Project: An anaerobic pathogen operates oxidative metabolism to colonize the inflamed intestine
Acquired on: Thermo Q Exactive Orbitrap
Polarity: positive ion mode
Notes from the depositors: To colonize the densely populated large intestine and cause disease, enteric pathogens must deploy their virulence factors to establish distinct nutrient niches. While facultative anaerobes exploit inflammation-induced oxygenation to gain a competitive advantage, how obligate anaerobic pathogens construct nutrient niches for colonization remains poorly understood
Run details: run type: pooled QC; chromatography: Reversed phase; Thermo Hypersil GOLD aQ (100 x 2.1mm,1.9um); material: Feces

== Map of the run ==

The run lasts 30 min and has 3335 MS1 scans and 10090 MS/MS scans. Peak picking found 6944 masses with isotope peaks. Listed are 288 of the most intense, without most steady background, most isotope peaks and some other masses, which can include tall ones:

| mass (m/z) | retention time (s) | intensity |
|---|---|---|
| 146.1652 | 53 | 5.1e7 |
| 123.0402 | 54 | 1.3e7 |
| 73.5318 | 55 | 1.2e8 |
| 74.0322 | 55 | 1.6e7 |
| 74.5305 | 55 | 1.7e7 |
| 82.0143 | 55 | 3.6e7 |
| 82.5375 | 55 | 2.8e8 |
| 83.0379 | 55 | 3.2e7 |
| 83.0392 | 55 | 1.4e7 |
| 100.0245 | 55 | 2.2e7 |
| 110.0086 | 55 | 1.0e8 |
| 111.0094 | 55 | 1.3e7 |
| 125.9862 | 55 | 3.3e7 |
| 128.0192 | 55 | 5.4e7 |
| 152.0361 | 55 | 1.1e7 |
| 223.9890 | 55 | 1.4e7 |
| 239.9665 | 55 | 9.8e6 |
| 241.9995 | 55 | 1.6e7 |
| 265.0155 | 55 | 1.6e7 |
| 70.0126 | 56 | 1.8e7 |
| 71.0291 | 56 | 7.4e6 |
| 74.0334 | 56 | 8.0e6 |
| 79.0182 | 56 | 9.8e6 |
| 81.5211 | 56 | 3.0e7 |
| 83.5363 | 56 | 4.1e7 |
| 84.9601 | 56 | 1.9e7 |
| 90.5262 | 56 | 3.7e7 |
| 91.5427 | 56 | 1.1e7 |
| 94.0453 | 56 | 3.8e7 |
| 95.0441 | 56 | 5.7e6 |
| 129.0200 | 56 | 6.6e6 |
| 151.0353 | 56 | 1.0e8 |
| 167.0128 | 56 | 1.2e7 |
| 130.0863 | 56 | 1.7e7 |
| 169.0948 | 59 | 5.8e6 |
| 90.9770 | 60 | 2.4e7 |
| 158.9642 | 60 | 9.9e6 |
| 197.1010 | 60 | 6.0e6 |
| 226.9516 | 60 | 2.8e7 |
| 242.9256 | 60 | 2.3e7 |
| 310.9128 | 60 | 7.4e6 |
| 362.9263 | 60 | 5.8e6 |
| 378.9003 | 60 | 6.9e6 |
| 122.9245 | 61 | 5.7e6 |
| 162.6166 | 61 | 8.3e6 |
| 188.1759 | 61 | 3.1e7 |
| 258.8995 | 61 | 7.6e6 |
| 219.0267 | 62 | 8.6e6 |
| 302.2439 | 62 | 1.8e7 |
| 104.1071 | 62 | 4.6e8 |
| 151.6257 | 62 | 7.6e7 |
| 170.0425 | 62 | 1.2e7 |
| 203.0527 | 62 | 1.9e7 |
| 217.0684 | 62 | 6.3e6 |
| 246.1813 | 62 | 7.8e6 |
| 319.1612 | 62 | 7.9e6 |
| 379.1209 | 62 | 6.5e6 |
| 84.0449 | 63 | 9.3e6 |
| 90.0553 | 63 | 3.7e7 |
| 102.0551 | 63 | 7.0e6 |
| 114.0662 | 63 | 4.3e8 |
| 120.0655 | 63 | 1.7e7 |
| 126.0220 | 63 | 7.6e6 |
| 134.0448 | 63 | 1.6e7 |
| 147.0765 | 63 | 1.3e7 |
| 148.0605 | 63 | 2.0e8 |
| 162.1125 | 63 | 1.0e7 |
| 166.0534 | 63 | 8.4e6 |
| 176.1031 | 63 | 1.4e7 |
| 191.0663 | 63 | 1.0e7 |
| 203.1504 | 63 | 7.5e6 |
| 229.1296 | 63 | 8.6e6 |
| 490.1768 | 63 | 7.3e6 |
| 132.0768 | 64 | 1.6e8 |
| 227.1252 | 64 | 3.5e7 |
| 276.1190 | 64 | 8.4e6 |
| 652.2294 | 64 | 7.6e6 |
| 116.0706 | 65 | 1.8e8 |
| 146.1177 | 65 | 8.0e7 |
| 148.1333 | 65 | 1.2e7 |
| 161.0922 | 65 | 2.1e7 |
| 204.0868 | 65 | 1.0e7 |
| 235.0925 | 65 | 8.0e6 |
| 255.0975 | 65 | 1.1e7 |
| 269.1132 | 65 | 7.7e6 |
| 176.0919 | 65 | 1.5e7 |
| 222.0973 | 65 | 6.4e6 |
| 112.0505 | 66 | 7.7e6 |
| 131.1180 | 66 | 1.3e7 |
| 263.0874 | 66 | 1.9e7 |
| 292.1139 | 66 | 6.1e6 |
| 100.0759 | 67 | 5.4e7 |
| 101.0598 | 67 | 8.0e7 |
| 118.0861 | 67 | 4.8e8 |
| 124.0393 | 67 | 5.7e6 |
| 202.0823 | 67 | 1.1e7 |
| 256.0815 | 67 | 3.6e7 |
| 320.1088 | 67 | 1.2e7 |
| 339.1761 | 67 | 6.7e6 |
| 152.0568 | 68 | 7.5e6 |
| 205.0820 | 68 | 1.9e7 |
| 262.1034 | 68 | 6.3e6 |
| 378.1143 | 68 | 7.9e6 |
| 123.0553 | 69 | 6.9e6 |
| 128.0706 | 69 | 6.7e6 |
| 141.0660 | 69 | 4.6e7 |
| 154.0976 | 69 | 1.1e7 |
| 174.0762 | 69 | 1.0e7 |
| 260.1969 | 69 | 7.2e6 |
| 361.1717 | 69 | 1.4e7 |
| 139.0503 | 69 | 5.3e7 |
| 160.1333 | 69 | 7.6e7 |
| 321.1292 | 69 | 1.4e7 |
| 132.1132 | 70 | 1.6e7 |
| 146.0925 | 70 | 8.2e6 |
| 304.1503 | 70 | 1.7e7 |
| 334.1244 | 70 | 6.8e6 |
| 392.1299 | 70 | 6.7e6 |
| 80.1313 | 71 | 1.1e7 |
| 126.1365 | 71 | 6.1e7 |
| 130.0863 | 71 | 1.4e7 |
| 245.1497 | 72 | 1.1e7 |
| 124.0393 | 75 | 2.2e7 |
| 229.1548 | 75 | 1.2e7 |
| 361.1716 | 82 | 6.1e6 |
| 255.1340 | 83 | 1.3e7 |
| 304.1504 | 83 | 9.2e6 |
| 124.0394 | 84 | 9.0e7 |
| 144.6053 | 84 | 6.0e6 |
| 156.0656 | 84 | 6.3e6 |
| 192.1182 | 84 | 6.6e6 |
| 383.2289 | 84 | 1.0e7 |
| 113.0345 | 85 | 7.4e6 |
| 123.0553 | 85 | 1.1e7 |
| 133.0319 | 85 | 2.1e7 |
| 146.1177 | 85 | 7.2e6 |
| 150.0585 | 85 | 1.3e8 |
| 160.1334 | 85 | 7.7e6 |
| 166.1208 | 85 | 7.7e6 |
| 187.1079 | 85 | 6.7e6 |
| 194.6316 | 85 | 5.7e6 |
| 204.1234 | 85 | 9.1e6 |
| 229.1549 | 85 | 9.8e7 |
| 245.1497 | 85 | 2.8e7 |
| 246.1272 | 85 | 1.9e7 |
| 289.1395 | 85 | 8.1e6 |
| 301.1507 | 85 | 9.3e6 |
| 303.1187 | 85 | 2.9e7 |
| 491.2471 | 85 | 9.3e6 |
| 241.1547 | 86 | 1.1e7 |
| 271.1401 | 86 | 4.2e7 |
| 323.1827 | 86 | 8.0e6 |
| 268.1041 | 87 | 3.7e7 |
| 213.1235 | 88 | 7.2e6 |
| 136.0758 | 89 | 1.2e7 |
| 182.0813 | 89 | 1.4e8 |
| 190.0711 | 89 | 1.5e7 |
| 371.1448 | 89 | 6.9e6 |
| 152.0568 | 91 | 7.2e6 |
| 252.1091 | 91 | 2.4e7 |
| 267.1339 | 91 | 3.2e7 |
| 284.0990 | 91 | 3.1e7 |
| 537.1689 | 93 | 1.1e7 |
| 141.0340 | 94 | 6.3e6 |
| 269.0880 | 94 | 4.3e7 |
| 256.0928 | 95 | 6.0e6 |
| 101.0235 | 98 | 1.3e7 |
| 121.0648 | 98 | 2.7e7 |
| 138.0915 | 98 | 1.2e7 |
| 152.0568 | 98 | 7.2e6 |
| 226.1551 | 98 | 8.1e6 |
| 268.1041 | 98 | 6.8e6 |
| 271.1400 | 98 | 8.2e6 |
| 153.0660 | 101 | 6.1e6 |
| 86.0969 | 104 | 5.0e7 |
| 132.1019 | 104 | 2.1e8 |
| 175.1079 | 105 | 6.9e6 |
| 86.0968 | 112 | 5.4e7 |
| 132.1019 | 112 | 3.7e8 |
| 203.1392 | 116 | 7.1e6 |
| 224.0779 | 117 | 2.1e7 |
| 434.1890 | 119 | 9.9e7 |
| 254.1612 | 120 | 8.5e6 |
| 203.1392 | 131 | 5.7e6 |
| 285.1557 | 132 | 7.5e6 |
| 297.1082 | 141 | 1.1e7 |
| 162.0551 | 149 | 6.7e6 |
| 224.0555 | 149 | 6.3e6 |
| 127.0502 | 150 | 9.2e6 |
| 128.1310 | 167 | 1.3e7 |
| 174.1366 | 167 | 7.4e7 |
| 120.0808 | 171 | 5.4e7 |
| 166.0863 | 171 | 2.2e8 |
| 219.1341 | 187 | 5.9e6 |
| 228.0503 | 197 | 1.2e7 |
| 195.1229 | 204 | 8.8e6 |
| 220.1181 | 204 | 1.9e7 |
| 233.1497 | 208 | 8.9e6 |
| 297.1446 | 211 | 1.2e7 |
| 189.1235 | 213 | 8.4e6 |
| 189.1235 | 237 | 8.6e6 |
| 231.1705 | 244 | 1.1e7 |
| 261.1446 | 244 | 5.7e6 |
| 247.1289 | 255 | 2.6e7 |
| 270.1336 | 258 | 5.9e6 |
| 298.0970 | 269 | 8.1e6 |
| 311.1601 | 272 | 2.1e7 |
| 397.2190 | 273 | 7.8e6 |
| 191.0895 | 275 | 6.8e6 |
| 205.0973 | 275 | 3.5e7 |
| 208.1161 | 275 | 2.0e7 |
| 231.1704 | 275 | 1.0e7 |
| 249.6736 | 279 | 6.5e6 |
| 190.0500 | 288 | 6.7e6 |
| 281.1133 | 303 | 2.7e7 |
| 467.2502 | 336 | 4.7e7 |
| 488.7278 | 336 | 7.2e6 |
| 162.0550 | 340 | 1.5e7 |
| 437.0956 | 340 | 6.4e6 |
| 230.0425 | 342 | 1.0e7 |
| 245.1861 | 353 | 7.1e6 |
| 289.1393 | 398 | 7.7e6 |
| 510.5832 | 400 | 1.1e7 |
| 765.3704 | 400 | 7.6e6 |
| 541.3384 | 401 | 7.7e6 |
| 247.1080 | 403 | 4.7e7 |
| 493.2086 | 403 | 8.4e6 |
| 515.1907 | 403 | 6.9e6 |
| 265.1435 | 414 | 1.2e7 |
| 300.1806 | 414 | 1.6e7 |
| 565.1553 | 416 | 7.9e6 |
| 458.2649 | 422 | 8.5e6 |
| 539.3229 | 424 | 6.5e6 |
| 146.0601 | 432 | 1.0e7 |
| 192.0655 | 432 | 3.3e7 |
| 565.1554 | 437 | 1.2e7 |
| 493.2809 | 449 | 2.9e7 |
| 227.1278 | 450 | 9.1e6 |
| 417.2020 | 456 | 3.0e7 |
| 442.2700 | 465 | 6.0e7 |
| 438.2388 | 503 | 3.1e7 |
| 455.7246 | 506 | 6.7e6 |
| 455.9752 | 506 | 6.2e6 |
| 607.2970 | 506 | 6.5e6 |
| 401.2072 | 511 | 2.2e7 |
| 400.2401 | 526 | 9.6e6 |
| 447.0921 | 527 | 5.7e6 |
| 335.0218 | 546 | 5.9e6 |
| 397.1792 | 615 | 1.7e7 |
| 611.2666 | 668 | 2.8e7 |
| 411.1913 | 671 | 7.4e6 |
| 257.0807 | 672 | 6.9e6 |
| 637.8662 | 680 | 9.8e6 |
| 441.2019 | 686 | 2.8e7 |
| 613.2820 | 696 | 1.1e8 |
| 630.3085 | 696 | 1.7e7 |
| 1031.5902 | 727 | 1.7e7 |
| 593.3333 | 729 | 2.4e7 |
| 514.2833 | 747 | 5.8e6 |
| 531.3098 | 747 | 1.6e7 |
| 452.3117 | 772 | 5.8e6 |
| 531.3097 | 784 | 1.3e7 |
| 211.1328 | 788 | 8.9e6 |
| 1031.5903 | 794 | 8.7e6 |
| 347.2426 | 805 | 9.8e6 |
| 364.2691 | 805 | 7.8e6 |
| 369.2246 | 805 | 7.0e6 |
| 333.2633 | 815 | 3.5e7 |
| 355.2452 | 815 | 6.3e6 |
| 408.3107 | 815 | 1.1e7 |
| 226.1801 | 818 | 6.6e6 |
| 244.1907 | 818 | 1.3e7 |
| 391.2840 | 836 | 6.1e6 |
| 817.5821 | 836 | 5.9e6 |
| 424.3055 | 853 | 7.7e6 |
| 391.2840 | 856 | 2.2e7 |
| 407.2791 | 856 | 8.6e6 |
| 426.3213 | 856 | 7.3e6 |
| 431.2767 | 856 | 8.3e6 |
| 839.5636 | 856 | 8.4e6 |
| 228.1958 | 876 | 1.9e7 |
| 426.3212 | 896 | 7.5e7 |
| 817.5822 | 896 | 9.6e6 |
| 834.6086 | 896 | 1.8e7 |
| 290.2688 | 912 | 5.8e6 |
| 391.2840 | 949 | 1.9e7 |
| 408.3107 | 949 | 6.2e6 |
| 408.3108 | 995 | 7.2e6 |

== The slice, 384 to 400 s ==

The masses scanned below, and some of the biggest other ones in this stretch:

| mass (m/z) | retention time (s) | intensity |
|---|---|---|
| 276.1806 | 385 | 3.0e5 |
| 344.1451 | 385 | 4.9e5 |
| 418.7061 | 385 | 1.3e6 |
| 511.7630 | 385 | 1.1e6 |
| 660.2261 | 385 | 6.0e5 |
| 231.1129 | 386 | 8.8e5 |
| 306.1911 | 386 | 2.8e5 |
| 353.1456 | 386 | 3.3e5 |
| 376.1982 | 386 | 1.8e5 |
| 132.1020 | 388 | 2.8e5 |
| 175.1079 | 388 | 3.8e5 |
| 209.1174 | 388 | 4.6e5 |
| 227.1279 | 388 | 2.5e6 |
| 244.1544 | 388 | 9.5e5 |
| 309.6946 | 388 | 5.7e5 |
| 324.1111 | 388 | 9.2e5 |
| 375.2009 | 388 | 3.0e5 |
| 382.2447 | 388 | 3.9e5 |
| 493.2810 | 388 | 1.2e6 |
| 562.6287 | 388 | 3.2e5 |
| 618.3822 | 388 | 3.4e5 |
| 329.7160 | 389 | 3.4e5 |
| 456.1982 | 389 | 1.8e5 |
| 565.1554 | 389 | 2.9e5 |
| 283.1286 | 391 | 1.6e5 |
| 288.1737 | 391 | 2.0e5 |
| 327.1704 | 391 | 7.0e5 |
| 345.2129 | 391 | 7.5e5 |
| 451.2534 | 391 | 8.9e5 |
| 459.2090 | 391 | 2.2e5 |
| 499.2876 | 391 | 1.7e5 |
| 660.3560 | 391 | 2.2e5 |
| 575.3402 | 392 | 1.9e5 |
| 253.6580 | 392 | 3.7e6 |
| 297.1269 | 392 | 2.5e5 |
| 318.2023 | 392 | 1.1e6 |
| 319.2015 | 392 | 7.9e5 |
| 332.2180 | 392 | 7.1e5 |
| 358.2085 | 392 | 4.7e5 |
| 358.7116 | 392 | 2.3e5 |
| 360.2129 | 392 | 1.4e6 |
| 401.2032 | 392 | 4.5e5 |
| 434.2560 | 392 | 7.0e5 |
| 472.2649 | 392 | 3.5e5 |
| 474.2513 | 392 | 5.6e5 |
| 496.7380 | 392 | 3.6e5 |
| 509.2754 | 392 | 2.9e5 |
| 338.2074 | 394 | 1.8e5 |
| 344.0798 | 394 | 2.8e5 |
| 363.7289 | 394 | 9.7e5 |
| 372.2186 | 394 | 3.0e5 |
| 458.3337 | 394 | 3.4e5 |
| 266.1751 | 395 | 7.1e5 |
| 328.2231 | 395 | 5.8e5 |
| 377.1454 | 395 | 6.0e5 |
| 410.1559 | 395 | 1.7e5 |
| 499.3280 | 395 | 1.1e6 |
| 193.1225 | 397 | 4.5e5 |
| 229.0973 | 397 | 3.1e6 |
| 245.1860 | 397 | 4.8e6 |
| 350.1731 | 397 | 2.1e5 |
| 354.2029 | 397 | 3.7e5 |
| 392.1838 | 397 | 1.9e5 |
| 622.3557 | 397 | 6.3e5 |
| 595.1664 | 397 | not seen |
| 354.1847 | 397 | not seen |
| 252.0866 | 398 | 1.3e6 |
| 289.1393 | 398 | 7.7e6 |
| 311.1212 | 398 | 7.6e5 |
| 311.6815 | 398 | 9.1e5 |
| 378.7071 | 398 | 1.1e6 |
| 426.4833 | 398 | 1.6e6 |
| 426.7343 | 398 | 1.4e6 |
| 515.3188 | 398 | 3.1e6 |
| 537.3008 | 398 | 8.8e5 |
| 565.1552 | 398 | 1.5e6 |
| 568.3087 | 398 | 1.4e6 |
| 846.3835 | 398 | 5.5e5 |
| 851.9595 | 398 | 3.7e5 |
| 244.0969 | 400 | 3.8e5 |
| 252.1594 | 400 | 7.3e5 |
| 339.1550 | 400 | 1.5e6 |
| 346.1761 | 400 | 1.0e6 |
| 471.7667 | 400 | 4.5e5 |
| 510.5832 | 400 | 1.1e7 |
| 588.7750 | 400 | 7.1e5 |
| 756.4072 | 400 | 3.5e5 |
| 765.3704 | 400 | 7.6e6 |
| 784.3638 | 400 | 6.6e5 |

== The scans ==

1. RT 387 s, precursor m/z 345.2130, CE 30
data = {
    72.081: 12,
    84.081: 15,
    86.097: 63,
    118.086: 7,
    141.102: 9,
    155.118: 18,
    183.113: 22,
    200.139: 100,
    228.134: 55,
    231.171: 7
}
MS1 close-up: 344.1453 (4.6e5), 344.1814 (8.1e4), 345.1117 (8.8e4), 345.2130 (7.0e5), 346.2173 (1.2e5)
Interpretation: Tentatively Asn-Ile-Val, CCC(C)C(NC(=O)C(N)CC(N)=O)C(=O)NC(C(=O)O)C(C)C or a related isomer (C15H28N4O5, [M+H]+).
Structure candidates for C15H28N4O5 [M+H]+, most likely first: Asn-Ile-Val, CCC(C)C(NC(=O)C(N)CC(N)=O)C(=O)NC(C(=O)O)C(C)C (0.29); Asn-Leu-Val, CC(C)CC(NC(=O)C(N)CC(N)=O)C(=O)NC(C(=O)O)C(C)C (0.07); none of these (0.64)
Annotated peaks: 231.171 C11H23N2O3+; 228.134 C10H18N3O3+; 200.139 C9H18N3O2+; 183.113 C9H15N2O2+; 155.118 C8H15N2O+; 141.102 C7H13N2O+; 118.086 C5H12NO2+; 86.097 C5H12N+; 84.081 C5H10N+; 72.081 C4H10N+

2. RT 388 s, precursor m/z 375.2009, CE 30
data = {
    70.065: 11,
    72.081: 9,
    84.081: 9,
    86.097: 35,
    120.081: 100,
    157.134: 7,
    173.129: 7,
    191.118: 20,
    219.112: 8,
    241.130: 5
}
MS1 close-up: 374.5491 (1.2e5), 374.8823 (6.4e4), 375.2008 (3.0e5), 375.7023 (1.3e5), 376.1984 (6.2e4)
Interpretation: By mass alone: 173.129 C8H17N2O2+, 157.134 C8H17N2O+, 120.081 C8H10N+, 86.097 C5H12N+, 84.081 C5H10N+, 72.081 C4H10N+, 70.065 C4H8N+.

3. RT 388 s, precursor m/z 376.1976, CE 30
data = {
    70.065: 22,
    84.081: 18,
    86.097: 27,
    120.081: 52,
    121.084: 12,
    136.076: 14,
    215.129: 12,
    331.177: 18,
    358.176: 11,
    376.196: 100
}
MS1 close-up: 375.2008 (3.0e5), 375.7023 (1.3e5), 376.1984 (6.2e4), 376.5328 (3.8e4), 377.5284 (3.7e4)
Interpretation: Losses from the precursor: CH3NO to 331.177. By mass alone: 136.076 C8H10NO+, 120.081 C8H10N+, 86.097 C5H12N+, 84.081 C5H10N+, 70.065 C4H8N+. The spectrum may be mixed.

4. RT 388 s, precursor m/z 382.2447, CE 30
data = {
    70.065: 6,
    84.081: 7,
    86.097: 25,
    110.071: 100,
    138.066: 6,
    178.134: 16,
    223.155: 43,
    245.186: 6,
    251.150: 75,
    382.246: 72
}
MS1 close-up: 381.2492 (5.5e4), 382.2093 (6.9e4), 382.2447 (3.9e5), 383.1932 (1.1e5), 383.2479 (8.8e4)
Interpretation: Likely formula C18H31N5O4 ([M+H]+, ion C18H32N5O4+). Class: Polypeptides.
Structure candidates for C18H31N5O4 [M+H]+, most likely first: CC(C)CC(N)C(=O)NC(Cc1cnc[nH]1)C(=O)NC(CC(C)C)C(=O)O (0.15); CCC(C)C(NC(=O)C(Cc1cnc[nH]1)NC(=O)C(N)CC(C)C)C(=O)O (0.09); CCC(C)C(N)C(=O)NC(Cc1cnc[nH]1)C(=O)NC(CC(C)C)C(=O)O (0.05); CCC(C)C(N)C(=O)NC(Cc1cnc[nH]1)C(=O)NC(C(=O)O)C(C)CC (0.04); none of these (0.67)
Annotated peaks: 382.246 C18H32N5O4+ precursor; 251.150 C12H19N4O2+; 245.186 C12H25N2O3+; 223.155 C11H19N4O+; 178.134 C10H16N3+; 138.066 C6H8N3O+; 110.071 C5H8N3+; 86.097 C5H12N+; 84.081 C5H10N+; 70.065 C4H8N+

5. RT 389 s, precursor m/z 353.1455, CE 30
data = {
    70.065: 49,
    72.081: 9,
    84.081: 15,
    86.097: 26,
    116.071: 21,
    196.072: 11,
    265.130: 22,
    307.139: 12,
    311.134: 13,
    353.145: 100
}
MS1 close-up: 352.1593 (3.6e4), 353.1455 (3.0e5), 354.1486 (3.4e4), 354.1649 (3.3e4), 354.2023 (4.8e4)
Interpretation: Tentative composition C15H21N4O6+.
Annotated peaks: 353.145 C15H21N4O6+ precursor; 311.134 C13H19N4O5+ (loss of C2H2O); 307.139 C14H19N4O4+ (loss of CH2O2); 265.130 C12H17N4O3+ (loss of C3H4O3); 196.072 C8H10N3O3+; 116.071 C5H10NO2+; 86.097 C5H12N+; 84.081 C5H10N+; 72.081 C4H10N+; 70.065 C4H8N+

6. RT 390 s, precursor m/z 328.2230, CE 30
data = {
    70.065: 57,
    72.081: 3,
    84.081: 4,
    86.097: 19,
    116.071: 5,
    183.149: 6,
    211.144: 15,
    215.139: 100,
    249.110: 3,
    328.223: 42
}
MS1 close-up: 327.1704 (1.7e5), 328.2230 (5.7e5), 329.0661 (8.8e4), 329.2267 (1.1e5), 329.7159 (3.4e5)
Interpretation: Likely formula C16H29N3O4 ([M+H]+, ion C16H30N3O4+).
Structure candidates for C16H29N3O4 [M+H]+, most likely first: Ile-Pro-Val, CCC(C)C(N)C(=O)N1CCCC1C(=O)NC(C(=O)O)C(C)C (0.28); Leu-Pro-Val, CC(C)CC(N)C(=O)N1CCCC1C(=O)NC(C(=O)O)C(C)C (0.10); CCC(C)C(NC(=O)C1CCCN1C(=O)C(N)C(C)C)C(=O)O (0.03); none of these (0.59)
Annotated peaks: 328.223 C16H30N3O4+ precursor; 215.139 C10H19N2O3+; 211.144 C11H19N2O2+; 183.149 C10H19N2O+; 116.071 C5H10NO2+; 86.097 C5H12N+; 84.081 C5H10N+; 70.065 C4H8N+

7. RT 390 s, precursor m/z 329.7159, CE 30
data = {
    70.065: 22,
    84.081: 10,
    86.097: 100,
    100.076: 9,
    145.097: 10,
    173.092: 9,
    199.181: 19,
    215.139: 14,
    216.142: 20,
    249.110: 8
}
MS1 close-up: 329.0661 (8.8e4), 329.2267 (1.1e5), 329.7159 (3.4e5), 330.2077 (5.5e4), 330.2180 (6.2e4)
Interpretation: By mass alone: 100.076 C5H10NO+, 86.097 C5H12N+, 84.081 C5H10N+, 70.065 C4H8N+.

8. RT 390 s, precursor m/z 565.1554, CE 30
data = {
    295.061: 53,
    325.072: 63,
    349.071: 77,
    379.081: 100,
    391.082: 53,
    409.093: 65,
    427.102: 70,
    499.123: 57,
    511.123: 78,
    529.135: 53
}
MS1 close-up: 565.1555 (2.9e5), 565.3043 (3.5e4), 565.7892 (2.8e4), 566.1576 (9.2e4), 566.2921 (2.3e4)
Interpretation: Losses from the precursor: 2 H2O to 529.135, 3 H2O to 511.123.

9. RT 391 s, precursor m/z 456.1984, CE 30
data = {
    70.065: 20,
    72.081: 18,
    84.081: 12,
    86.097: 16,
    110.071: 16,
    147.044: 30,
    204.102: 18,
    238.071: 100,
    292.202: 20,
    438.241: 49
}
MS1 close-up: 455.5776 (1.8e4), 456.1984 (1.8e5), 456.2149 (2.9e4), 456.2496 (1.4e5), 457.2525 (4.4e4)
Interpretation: By mass alone: 110.071 C5H8N3+, 86.097 C5H12N+, 84.081 C5H10N+, 72.081 C4H10N+, 70.065 C4H8N+. The spectrum may be mixed.

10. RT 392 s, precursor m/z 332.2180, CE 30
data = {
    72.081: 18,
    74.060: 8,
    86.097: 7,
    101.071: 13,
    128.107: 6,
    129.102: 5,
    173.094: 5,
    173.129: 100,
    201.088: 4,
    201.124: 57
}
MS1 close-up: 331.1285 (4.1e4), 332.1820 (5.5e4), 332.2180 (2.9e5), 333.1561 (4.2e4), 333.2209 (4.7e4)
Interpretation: Likely formula C15H29N3O5 ([M+H]+, ion C15H30N3O5+).
Structure candidates for C15H29N3O5 [M+H]+, most likely first: Thr-Val-Leu, CC(C)CC(NC(=O)C(NC(=O)C(N)C(C)O)C(C)C)C(=O)O (0.20); Thr-Val-Ile, CCC(C)C(NC(=O)C(NC(=O)C(N)C(C)O)C(C)C)C(=O)O (0.14); none of these (0.66)
Annotated peaks: 201.124 C9H17N2O3+; 201.088 C8H13N2O4+; 173.129 C8H17N2O2+; 129.102 C6H13N2O+; 128.107 C7H14NO+; 101.071 C4H9N2O+; 86.097 C5H12N+; 74.060 C3H8NO+; 72.081 C4H10N+

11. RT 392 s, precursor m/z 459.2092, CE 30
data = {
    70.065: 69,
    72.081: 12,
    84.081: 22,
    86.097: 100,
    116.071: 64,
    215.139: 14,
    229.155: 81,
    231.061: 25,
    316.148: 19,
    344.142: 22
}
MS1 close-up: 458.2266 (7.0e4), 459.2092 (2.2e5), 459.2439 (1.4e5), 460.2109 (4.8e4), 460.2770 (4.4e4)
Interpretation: Likely formula C19H30N4O9 ([M+H]+, ion C19H31N4O9+). Class: Polypeptides.
Structure candidates for C19H30N4O9 [M+H]+, most likely first: CC(C)CC(NC(=O)C(CC(=O)O)NC(=O)C(N)CC(=O)O)C(=O)N1CCCC1C(=O)O (in silico) (0.05); CCC(C)C(NC(=O)C(CC(=O)O)NC(=O)C(N)CC(=O)O)C(=O)N1CCCC1C(=O)O (in silico) (0.05); none of these (0.90)
Annotated peaks: 231.061 C8H11N2O6+; 229.155 C11H21N2O3+; 215.139 C10H19N2O3+; 116.071 C5H10NO2+; 86.097 C5H12N+; 84.081 C5H10N+; 72.081 C4H10N+; 70.065 C4H8N+

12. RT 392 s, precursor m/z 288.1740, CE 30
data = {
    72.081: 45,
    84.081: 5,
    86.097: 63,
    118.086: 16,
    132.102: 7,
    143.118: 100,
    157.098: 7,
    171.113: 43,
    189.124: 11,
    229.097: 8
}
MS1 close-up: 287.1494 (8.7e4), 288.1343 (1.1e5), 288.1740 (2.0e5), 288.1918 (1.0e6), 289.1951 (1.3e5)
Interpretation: Ranked ion formulas (unconfirmed): C13H26N3O2S+, score 0.51. Top candidate: [M+H]+ of C13H25N3O2S. If C13H26N3O2S+: fragment formulas: 171.113 C8H15N2O2+, 157.098 C7H13N2O2+, 143.118 C7H15N2O+, 132.102 C6H14NO2+, 118.086 C5H12NO2+, 86.097 C5H12N+, 84.081 C5H10N+, 72.081 C4H10N+. The spectrum may be mixed.

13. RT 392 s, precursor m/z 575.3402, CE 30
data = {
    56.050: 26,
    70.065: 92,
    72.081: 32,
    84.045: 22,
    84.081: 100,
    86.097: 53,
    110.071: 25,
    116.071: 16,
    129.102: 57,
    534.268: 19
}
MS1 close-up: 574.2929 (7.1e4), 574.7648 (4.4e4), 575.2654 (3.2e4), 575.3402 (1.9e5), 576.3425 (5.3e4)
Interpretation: By mass alone: 129.102 C6H13N2O+, 116.071 C5H10NO2+, 110.071 C5H8N3+, 86.097 C5H12N+, 84.081 C5H10N+, 84.045 C4H6NO+, 72.081 C4H10N+, 70.065 C4H8N+, 56.050 C3H6N+. Ranked ion formulas (unconfirmed): C25H47N6O9+, score 0.43.

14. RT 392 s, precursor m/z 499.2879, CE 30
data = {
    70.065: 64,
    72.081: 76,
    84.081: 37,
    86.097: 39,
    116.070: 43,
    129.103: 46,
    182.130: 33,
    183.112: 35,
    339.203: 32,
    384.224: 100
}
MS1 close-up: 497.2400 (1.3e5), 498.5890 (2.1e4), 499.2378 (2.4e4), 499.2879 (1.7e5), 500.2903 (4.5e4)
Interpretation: Likely formula C22H38N6O7 ([M+H]+, ion C22H39N6O7+). Class: Polypeptides.
Structure candidates for C22H38N6O7 [M+H]+, most likely first: CC(C)C(NC(=O)C(N)CCC(N)=O)C(=O)NCC(=O)NC(C(=O)N1CCCC1C(=O)O)C(C)C (in silico) (0.12); none of these (0.88)
Annotated peaks: 384.224 C17H30N5O5+; 339.203 C16H27N4O4+; 182.130 C9H16N3O+; 129.103 C6H13N2O+; 116.070 C5H10NO2+; 86.097 C5H12N+; 84.081 C5H10N+; 72.081 C4H10N+; 70.065 C4H8N+

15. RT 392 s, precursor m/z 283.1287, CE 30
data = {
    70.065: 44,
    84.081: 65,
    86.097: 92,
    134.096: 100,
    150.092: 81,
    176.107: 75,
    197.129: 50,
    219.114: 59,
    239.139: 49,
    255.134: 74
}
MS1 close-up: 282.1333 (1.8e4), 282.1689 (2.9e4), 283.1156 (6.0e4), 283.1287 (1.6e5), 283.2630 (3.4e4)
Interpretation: Tentative composition C13H19N2O5+.
Annotated peaks: 255.134 C12H19N2O4+ (loss of CO); 239.139 C12H19N2O3+ (loss of CO2); 197.129 C10H17N2O2+ (loss of C3H2O3); 176.107 C11H14NO+; 150.092 C9H12NO+; 134.096 C9H12N+; 86.097 C5H12N+; 84.081 C5H10N+; 70.065 C4H8N+

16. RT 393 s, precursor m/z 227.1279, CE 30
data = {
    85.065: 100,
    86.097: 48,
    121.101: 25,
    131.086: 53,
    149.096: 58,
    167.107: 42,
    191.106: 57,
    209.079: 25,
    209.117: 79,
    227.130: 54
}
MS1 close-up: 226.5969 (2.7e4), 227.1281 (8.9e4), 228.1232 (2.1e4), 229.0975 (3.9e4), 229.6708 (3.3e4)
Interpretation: Losses from the precursor: H2O to 209.117, C2H4O2 to 167.107. By mass alone: 167.107 C10H15O2+, 121.101 C9H13+, 86.097 C5H12N+, 85.065 C5H9O+.

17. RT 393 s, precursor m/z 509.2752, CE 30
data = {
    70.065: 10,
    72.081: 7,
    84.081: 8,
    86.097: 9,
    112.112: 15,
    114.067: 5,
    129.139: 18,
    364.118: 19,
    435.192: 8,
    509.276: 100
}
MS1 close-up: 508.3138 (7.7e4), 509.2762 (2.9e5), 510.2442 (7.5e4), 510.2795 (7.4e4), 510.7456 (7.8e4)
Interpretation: Likely formula C28H36N4O5 ([M+H]+, ion C28H37N4O5+). A better scan would help confirm this.
Annotated peaks: 509.276 C28H37N4O5+ precursor; 435.192 C25H27N2O5+ (loss of C3H10N2); 364.118 C21H18NO5+; 129.139 C7H17N2+; 114.067 C4H8N3O+; 112.112 C7H14N+; 86.097 C5H12N+; 84.081 C5H10N+; 72.081 C4H10N+; 70.065 C4H8N+

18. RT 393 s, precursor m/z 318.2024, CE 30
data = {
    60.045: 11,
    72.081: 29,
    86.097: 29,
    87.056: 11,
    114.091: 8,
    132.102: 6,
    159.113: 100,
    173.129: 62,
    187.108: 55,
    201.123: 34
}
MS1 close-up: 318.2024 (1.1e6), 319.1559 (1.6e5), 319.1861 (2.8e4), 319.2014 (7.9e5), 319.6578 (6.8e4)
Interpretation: Likely formula C14H27N3O5 ([M+H]+, ion C14H28N3O5+). Class: Carboxylic acids and derivatives.
Structure candidates for C14H27N3O5 [M+H]+, most likely first: Ser-Val-Leu, CC(C)CC(NC(=O)C(NC(=O)C(N)CO)C(C)C)C(=O)O (0.25); Ser-Val-Ile, CCC(C)C(NC(=O)C(NC(=O)C(N)CO)C(C)C)C(=O)O (0.12); none of these (0.63)
Annotated peaks: 201.123 C9H17N2O3+; 187.108 C8H15N2O3+; 173.129 C8H17N2O2+; 159.113 C7H15N2O2+; 132.102 C6H14NO2+; 114.091 C6H12NO+; 87.056 C3H7N2O+; 86.097 C5H12N+; 72.081 C4H10N+; 60.045 C2H6NO+

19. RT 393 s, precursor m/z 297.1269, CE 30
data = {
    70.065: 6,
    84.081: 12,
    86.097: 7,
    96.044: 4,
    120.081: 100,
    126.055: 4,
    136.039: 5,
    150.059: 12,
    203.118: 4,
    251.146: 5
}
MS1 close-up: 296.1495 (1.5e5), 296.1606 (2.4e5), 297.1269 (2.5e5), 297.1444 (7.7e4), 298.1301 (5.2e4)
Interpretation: Formula C14H20N2O3S, ion [M+H]+. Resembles H-Phe-Met-OH (CSCCC(NC(=O)C(N)Cc1ccccc1)C(=O)O) but not peak for peak; possibly an isomer. Belongs to Organic acids and derivatives / Carboxylic acids and derivatives.
Annotated peaks: 203.118 C12H15N2O+ (loss of C2H6O2S); 150.059 C5H12NO2S+; 120.081 C8H10N+; 86.097 C5H12N+; 84.081 C5H10N+; 70.065 C4H8N+

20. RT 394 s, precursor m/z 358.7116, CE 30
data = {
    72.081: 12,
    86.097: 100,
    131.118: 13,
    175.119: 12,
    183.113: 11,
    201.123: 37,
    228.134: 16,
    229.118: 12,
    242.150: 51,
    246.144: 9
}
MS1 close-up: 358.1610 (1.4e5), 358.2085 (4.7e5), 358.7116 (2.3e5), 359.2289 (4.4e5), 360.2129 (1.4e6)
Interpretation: By mass alone: 131.118 C6H15N2O+, 86.097 C5H12N+, 72.081 C4H10N+. The spectrum may be mixed.

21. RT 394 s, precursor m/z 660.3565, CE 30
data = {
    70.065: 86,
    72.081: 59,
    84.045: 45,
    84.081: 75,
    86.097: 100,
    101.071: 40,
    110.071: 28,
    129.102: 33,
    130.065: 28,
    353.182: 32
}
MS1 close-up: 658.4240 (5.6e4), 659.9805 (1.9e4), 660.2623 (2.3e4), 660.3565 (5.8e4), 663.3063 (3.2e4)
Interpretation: Tentative composition C28H50N7O11+. This spectrum alone may not be enough to confirm it.
Annotated peaks: 130.065 C9H8N+; 129.102 C6H13N2O+; 110.071 C5H8N3+; 101.071 C4H9N2O+; 86.097 C5H12N+; 84.081 C5H10N+; 84.045 C4H6NO+; 72.081 C4H10N+; 70.065 C4H8N+

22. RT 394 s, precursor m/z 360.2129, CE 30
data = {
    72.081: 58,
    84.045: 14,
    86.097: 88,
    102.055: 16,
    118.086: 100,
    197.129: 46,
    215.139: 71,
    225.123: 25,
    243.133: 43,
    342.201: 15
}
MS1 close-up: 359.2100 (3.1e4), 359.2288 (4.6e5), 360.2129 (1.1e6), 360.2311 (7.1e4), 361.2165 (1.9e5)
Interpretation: Tentatively Glu-Ile-Val, CCC(C)C(NC(=O)C(N)CCC(=O)O)C(=O)NC(C(=O)O)C(C)C or a related isomer (C16H29N3O6, [M+H]+). Class: Polypeptides.
Structure candidates for C16H29N3O6 [M+H]+, most likely first: Glu-Ile-Val, CCC(C)C(NC(=O)C(N)CCC(=O)O)C(=O)NC(C(=O)O)C(C)C (0.20); Glu-Leu-Val, CC(C)CC(NC(=O)C(N)CCC(=O)O)C(=O)NC(C(=O)O)C(C)C (0.09); none of these (0.71)
Annotated peaks: 342.201 C16H28N3O5+ (loss of H2O); 243.133 C11H19N2O4+; 225.123 C11H17N2O3+; 215.139 C10H19N2O3+; 197.129 C10H17N2O2+; 118.086 C5H12NO2+; 102.055 C4H8NO2+; 86.097 C5H12N+; 84.045 C4H6NO+; 72.081 C4H10N+

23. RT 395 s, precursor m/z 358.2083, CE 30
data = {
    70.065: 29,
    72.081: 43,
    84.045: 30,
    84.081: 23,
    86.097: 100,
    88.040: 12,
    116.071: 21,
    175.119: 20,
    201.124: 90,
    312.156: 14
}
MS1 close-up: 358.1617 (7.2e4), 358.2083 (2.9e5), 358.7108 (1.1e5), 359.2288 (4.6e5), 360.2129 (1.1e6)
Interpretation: Tentative composition C15H28N5O5+. This spectrum alone may not be enough to confirm it.
Annotated peaks: 312.156 C14H22N3O5+ (loss of CH6N2); 201.124 C9H17N2O3+; 175.119 C6H15N4O2+; 116.071 C5H10NO2+; 88.040 C3H6NO2+; 86.097 C5H12N+; 84.081 C5H10N+; 84.045 C4H6NO+; 72.081 C4H10N+; 70.065 C4H8N+

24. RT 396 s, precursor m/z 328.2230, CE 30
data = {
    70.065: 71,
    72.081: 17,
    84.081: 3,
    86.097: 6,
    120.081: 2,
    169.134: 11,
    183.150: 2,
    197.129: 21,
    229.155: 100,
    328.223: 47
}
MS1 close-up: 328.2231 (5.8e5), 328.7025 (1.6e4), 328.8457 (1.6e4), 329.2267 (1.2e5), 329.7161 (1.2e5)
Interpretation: Tentatively Diprotin B, CC(C)CC(NC(=O)C1CCCN1C(=O)C(N)C(C)C)C(=O)O or a related isomer (C16H29N3O4, [M+H]+). Class: Carboxylic acids and derivatives.
Structure candidates for C16H29N3O4 [M+H]+, most likely first: Diprotin B, CC(C)CC(NC(=O)C1CCCN1C(=O)C(N)C(C)C)C(=O)O (0.30); CCC(C)C(NC(=O)C1CCCN1C(=O)C(N)C(C)C)C(=O)O (0.11); none of these (0.59)
Annotated peaks: 328.223 C16H30N3O4+ precursor; 229.155 C11H21N2O3+ (loss of C5H9NO); 197.129 C10H17N2O2+; 169.134 C9H17N2O+; 86.097 C5H12N+; 72.081 C4H10N+; 70.065 C4H8N+

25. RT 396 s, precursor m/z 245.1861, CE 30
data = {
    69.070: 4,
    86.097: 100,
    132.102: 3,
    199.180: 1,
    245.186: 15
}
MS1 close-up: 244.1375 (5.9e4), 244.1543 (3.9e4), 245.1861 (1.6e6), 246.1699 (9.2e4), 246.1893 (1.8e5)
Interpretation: Likely formula C12H24N2O3 ([M+H]+, ion C12H25N2O3+).
Structure candidates for C12H24N2O3 [M+H]+, most likely first: Isoleucylisoleucine, CCC(C)C(N)C(=O)NC(C(=O)O)C(C)CC (0.06); Leucylleucine, CC(C)CC(N)C(=O)NC(CC(C)C)C(=O)O (0.05); H-Leu-Ile-OH, CCC(C)C(NC(=O)C(N)CC(C)C)C(=O)O (0.05); H-Ile-Leu-OH, CCC(C)C(N)C(=O)NC(CC(C)C)C(=O)O (0.04); none of these (0.80)
Annotated peaks: 245.186 C12H25N2O3+ precursor; 86.097 C5H12N+; 69.070 C5H9+

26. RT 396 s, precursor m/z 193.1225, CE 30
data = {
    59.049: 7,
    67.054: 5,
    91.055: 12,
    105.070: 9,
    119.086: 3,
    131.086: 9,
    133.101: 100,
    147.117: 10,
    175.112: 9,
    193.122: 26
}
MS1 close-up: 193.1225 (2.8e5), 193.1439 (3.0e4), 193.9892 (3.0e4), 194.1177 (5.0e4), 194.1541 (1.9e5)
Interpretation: Likely Jasmonic acid, CCC=CCC1C(=O)CCC1CC(=O)O or a close isomer (C12H18O3, [M+H-H2O]+).
Structure candidates for C12H18O3 [M+H-H2O]+, most likely first: Jasmonic acid, CCC=CCC1C(=O)CCC1CC(=O)O (0.44); none of these (0.56)
Annotated peaks: 193.122 C12H17O2+ precursor; 175.112 C12H15O+ (loss of H2O); 147.117 C11H15+ (loss of CH2O2); 133.101 C10H13+ (loss of C2H4O2); 131.086 C10H11+ (loss of C2H6O2); 105.070 C8H9+ (loss of C4H8O2); 91.055 C7H7+; 67.054 C5H7+; 59.049 C3H7O+

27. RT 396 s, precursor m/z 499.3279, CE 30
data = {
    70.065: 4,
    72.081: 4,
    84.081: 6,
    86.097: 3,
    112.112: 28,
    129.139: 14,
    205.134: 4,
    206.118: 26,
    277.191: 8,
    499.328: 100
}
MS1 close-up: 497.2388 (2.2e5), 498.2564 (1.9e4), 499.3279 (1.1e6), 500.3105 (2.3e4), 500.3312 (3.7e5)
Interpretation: Tentatively O=C(CCc1ccccc1O)NCCCNCCCCNCCCNC(=O)CCc1ccccc1O or a related isomer (C28H42N4O4, [M+H]+).
Structure candidates for C28H42N4O4 [M+H]+, most likely first: O=C(CCc1ccccc1O)NCCCNCCCCNCCCNC(=O)CCc1ccccc1O (0.17); NCCCNCCCCN(CCCNC(=O)CCc1ccc(O)cc1)C(=O)CCc1ccc(O)cc1 (in silico) (0.07); O=C(CCc1ccc(O)cc1)NCCCNCCCCNCCCNC(=O)CCc1ccc(O)cc1 (0.04); none of these (0.72)
Annotated peaks: 499.328 C28H43N4O4+ precursor; 277.191 C16H25N2O2+; 206.118 C12H16NO2+; 205.134 C12H17N2O+; 129.139 C7H17N2+; 112.112 C7H14N+; 86.097 C5H12N+; 84.081 C5H10N+; 72.081 C4H10N+; 70.065 C4H8N+

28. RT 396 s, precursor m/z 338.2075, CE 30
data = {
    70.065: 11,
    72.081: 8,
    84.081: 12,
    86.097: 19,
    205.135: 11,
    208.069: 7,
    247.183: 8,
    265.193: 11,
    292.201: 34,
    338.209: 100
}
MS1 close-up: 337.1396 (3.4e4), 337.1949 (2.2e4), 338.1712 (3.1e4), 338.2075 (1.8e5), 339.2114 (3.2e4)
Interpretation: Tentative composition C17H28N3O4+.
Annotated peaks: 338.209 C17H28N3O4+ precursor; 86.097 C5H12N+; 84.081 C5H10N+; 72.081 C4H10N+; 70.065 C4H8N+

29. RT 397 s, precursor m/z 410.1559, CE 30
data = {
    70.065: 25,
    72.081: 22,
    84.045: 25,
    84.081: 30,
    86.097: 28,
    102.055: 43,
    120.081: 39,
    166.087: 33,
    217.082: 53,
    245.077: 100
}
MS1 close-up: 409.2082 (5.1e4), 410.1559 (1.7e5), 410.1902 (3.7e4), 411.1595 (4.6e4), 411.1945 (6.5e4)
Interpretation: Tentatively Asp-Glu-Phe, NC(CC(=O)O)C(=O)NC(CCC(=O)O)C(=O)NC(Cc1ccccc1)C(=O)O or a related isomer (C18H23N3O8, [M+H]+).
Structure candidates for C18H23N3O8 [M+H]+, most likely first: Asp-Glu-Phe, NC(CC(=O)O)C(=O)NC(CCC(=O)O)C(=O)NC(Cc1ccccc1)C(=O)O (0.21); Glu-Asp-Phe, NC(CCC(=O)O)C(=O)NC(CC(=O)O)C(=O)NC(Cc1ccccc1)C(=O)O (0.12); none of these (0.67)
Annotated peaks: 245.077 C9H13N2O6+; 217.082 C8H13N2O5+; 166.087 C9H12NO2+; 120.081 C8H10N+; 102.055 C4H8NO2+; 86.097 C5H12N+; 84.081 C5H10N+; 84.045 C4H6NO+; 72.081 C4H10N+; 70.065 C4H8N+

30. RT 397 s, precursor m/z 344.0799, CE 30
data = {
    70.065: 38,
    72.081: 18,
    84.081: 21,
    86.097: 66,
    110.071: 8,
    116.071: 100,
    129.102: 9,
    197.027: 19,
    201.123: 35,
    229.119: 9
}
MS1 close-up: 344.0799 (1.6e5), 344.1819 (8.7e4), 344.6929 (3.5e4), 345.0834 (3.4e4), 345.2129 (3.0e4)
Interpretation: Likely formula C14H17NO7S ([M+H]+, ion C14H18NO7S+). Class: Carboxylic acids and derivatives. A better scan would help confirm this. The spectrum may be mixed.
Annotated peaks: 197.027 C9H9O3S+; 116.071 C5H10NO2+; 86.097 C5H12N+; 84.081 C5H10N+; 72.081 C4H10N+; 70.065 C4H8N+

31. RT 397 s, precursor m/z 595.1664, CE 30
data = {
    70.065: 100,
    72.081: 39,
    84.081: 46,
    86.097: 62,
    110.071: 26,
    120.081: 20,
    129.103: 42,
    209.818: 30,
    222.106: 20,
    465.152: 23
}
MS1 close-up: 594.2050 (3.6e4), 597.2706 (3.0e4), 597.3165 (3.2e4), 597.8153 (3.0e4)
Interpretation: By mass alone: 129.103 C6H13N2O+, 120.081 C8H10N+, 110.071 C5H8N3+, 86.097 C5H12N+, 84.081 C5H10N+, 72.081 C4H10N+, 70.065 C4H8N+.

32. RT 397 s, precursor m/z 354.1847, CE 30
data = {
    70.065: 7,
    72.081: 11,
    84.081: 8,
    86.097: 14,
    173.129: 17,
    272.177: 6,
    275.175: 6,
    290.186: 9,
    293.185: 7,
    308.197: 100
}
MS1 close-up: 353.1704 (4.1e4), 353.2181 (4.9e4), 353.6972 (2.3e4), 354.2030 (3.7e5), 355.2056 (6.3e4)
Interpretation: Ranked ion formulas (unconfirmed): C17H28N3O3S+, score 0.63. Top candidate: [M+H]+ of C17H27N3O3S. If C17H28N3O3S+: fragment formulas: 308.197 C16H26N3O3+, 293.185 C16H25N2O3+, 290.186 C16H24N3O2+, 275.175 C16H23N2O2+, 272.177 C16H22N3O+, 173.129 C8H17N2O2+, 86.097 C5H12N+, 84.081 C5H10N+, 72.081 C4H10N+, 70.065 C4H8N+.

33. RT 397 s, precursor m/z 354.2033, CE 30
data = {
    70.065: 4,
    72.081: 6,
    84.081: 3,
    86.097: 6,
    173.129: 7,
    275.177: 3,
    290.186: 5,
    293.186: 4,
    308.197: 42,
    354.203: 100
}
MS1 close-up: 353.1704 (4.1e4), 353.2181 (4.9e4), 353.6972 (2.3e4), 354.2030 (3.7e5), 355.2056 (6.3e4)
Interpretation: Losses from the precursor: CH2O2 to 308.197. Ranked ion formulas (unconfirmed): C17H28N3O5+, score 0.69. Top candidate: [M+H]+ of C17H27N3O5. If C17H28N3O5+: peaks explained: 308.197 C16H26N3O3+, 293.186 C16H25N2O3+, 290.186 C16H24N3O2+, 173.129 C8H17N2O2+, 86.097 C5H12N+, 84.081 C5H10N+, 72.081 C4H10N+, 70.065 C4H8N+.

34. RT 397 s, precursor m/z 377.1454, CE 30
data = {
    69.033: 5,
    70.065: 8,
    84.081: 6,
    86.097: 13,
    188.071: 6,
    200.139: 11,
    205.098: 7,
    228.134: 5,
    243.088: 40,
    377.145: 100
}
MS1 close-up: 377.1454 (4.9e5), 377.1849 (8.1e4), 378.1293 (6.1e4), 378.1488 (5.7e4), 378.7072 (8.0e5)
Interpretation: Tentatively Riboflavin, Cc1cc2nc3c(=O)[nH]c(=O)nc-3n(CC(O)C(O)C(O)CO)c2cc1C (C17H20N4O6, [M+H]+). Class: Pteridines and derivatives.
Structure candidates for C17H20N4O6 [M+H]+, most likely first: Riboflavin, Cc1cc2nc3c(=O)[nH]c(=O)nc-3n(CC(O)C(O)C(O)CO)c2cc1C (0.67); Cc1cc2nc(-c3nnco3)c(=O)n(CC(O)C(O)C(O)CO)c2cc1C (0.08); Cc1cccc2c1nc1c(=O)n(C)c(=O)nc-1n2CC(O)C(O)C(O)CO (0.07); Cc1cc2nc3[nH]c(=O)n(CC(O)C(O)C(O)CO)c(=O)c3nc2cc1C (0.06); none of these (0.12)
Annotated peaks: 377.145 C17H21N4O6+ precursor; 243.088 C12H11N4O2+; 205.098 C11H13N2O2+; 188.071 C11H10NO2+; 86.097 C5H12N+; 84.081 C5H10N+; 70.065 C4H8N+; 69.033 C4H5O+

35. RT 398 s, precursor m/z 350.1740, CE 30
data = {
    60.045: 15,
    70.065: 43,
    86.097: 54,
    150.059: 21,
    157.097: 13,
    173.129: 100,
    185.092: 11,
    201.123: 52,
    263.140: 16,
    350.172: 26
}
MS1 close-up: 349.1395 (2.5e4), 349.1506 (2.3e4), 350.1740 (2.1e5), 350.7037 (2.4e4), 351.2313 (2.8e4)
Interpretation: Likely formula C14H27N3O5S ([M+H]+, ion C14H28N3O5S+). Class: Carboxylic acids and derivatives.
Annotated peaks: 350.172 C14H28N3O5S+ precursor; 263.140 C14H19N2O3+; 201.123 C9H17N2O3+; 185.092 C8H13N2O3+; 173.129 C8H17N2O2+; 157.097 C7H13N2O2+; 150.059 C5H12NO2S+; 86.097 C5H12N+; 70.065 C4H8N+; 60.045 C2H6NO+

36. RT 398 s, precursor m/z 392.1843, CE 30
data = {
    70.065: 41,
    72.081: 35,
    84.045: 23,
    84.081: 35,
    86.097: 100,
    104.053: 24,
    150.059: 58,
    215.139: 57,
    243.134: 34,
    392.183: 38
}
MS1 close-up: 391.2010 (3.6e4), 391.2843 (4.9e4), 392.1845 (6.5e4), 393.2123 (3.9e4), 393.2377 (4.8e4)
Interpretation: Tentatively Glu-Leu-Met, CSCCC(NC(=O)C(CC(C)C)NC(=O)C(N)CCC(=O)O)C(=O)O or a related isomer (C16H29N3O6S, [M+H]+). Class: Polypeptides.
Structure candidates for C16H29N3O6S [M+H]+, most likely first: Glu-Leu-Met, CSCCC(NC(=O)C(CC(C)C)NC(=O)C(N)CCC(=O)O)C(=O)O (0.41); none of these (0.59)
Annotated peaks: 392.183 C16H30N3O6S+ precursor; 243.134 C11H19N2O4+; 215.139 C10H19N2O3+; 150.059 C5H12NO2S+; 104.053 C4H10NS+; 86.097 C5H12N+; 84.081 C5H10N+; 84.045 C4H6NO+; 72.081 C4H10N+; 70.065 C4H8N+

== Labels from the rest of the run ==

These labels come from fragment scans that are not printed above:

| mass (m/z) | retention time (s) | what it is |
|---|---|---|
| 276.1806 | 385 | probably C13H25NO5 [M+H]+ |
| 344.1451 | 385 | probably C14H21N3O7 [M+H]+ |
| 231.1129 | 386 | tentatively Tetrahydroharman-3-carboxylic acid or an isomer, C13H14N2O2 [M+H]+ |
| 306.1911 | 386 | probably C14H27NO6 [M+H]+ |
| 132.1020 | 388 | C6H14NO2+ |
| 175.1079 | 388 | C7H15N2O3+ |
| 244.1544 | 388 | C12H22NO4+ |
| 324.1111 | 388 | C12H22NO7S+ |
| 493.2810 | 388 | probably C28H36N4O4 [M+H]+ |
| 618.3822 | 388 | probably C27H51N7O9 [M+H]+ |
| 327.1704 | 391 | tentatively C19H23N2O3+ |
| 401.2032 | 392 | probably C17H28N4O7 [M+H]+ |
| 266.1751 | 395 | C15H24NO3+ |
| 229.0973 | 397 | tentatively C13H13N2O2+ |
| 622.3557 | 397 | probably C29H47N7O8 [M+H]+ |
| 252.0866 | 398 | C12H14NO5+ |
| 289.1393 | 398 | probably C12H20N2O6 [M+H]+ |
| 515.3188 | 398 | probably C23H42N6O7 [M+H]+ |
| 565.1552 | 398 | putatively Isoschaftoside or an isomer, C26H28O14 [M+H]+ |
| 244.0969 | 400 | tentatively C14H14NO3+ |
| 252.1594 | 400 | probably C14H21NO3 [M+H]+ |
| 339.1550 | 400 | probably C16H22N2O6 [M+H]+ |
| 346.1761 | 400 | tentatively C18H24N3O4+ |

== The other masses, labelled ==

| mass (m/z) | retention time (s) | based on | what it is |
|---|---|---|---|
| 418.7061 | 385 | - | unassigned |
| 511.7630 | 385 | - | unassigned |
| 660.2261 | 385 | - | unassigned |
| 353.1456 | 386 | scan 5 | tentatively C15H21N4O6+ |
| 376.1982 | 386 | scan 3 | unassigned |
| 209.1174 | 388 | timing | probably [M+H-H2O]+ of the molecule that gives 244.1544 (C12H18O4) |
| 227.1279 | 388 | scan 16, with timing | probably [M+H]+ of the molecule that gives 244.1544 (C12H18O4) |
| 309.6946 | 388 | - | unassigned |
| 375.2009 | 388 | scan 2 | unassigned |
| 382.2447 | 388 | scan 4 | probably C18H31N5O4 [M+H]+ |
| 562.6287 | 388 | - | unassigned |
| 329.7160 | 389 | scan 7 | unassigned |
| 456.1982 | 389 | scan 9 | unassigned |
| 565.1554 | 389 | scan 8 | unassigned |
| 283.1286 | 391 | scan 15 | tentatively C13H19N2O5+ |
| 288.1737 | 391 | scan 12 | unassigned |
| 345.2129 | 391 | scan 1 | tentatively Asn-Ile-Val or an isomer, C15H28N4O5 [M+H]+ |
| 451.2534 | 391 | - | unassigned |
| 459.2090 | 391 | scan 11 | probably C19H30N4O9 [M+H]+ |
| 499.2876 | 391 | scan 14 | probably C22H38N6O7 [M+H]+ |
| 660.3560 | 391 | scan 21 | tentatively C28H50N7O11+ |
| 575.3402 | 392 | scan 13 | unassigned |
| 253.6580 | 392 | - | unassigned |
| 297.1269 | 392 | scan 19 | tentatively H-Phe-Met-OH or an isomer, C14H20N2O3S [M+H]+ |
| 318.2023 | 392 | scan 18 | probably C14H27N3O5 [M+H]+ |
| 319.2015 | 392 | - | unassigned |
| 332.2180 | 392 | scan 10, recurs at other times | probably C15H29N3O5 [M+H]+ (perhaps background, or a peak's tail) |
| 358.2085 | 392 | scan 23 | tentatively C15H28N5O5+ |
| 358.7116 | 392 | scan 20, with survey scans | probably an isotope peak of 358.2085 |
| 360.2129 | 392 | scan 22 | tentatively Glu-Ile-Val or an isomer, C16H29N3O6 [M+H]+ |
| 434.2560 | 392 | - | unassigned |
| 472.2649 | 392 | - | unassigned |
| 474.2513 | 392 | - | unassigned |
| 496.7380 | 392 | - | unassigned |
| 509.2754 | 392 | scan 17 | probably C28H36N4O5 [M+H]+ |
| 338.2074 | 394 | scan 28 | tentatively C17H28N3O4+ |
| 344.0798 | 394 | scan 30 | probably C14H17NO7S [M+H]+ (the spectrum may be mixed) |
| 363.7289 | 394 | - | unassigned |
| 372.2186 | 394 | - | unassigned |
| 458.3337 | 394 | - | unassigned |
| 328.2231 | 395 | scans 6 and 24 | tentatively Diprotin B or an isomer, C16H29N3O4 [M+H]+ |
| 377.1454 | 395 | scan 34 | tentatively Riboflavin, C17H20N4O6 [M+H]+ |
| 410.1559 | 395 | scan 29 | tentatively Asp-Glu-Phe or an isomer, C18H23N3O8 [M+H]+ |
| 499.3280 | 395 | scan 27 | tentatively O=C(CCc1ccccc1O)NCCCNCCCCNCCCNC(=O)CCc1ccccc1O or an isomer, C28H42N4O4 [M+H]+ |
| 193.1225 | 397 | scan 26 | likely Jasmonic acid or an isomer, C12H18O3 [M+H-H2O]+ |
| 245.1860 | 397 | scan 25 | probably C12H24N2O3 [M+H]+ |
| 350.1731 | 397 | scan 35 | probably C14H27N3O5S [M+H]+ |
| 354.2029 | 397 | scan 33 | unassigned |
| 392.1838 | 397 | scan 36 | tentatively Glu-Leu-Met or an isomer, C16H29N3O6S [M+H]+ |
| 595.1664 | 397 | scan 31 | unassigned |
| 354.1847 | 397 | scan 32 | unassigned |
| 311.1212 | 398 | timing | probably [M+Na]+ of the molecule that gives 289.1393 (C12H20N2O6) |
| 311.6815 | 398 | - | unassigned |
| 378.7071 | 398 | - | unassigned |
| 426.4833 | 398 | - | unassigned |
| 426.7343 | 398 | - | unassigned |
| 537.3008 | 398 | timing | probably [M+Na]+ of the molecule that gives 515.3188 (C23H42N6O7) |
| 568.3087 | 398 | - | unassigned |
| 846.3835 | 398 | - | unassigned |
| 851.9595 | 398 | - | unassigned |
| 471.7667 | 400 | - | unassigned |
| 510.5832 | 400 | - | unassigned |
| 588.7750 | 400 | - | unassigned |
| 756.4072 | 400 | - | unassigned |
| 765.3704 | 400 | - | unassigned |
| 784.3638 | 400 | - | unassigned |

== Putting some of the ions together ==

- At 388 s, 3 masses probably come from one molecule, C12H18O4: 244.1544 [M+NH4]+, 227.1279 [M+H]+ and 209.1174 [M+H-H2O]+.
- At 398 s, 2 masses probably come from one molecule, C12H20N2O6: 289.1393 [M+H]+ and 311.1212 [M+Na]+.
- At 398 s, 2 masses probably come from one molecule, C23H42N6O7: 515.3188 [M+H]+ and 537.3008 [M+Na]+.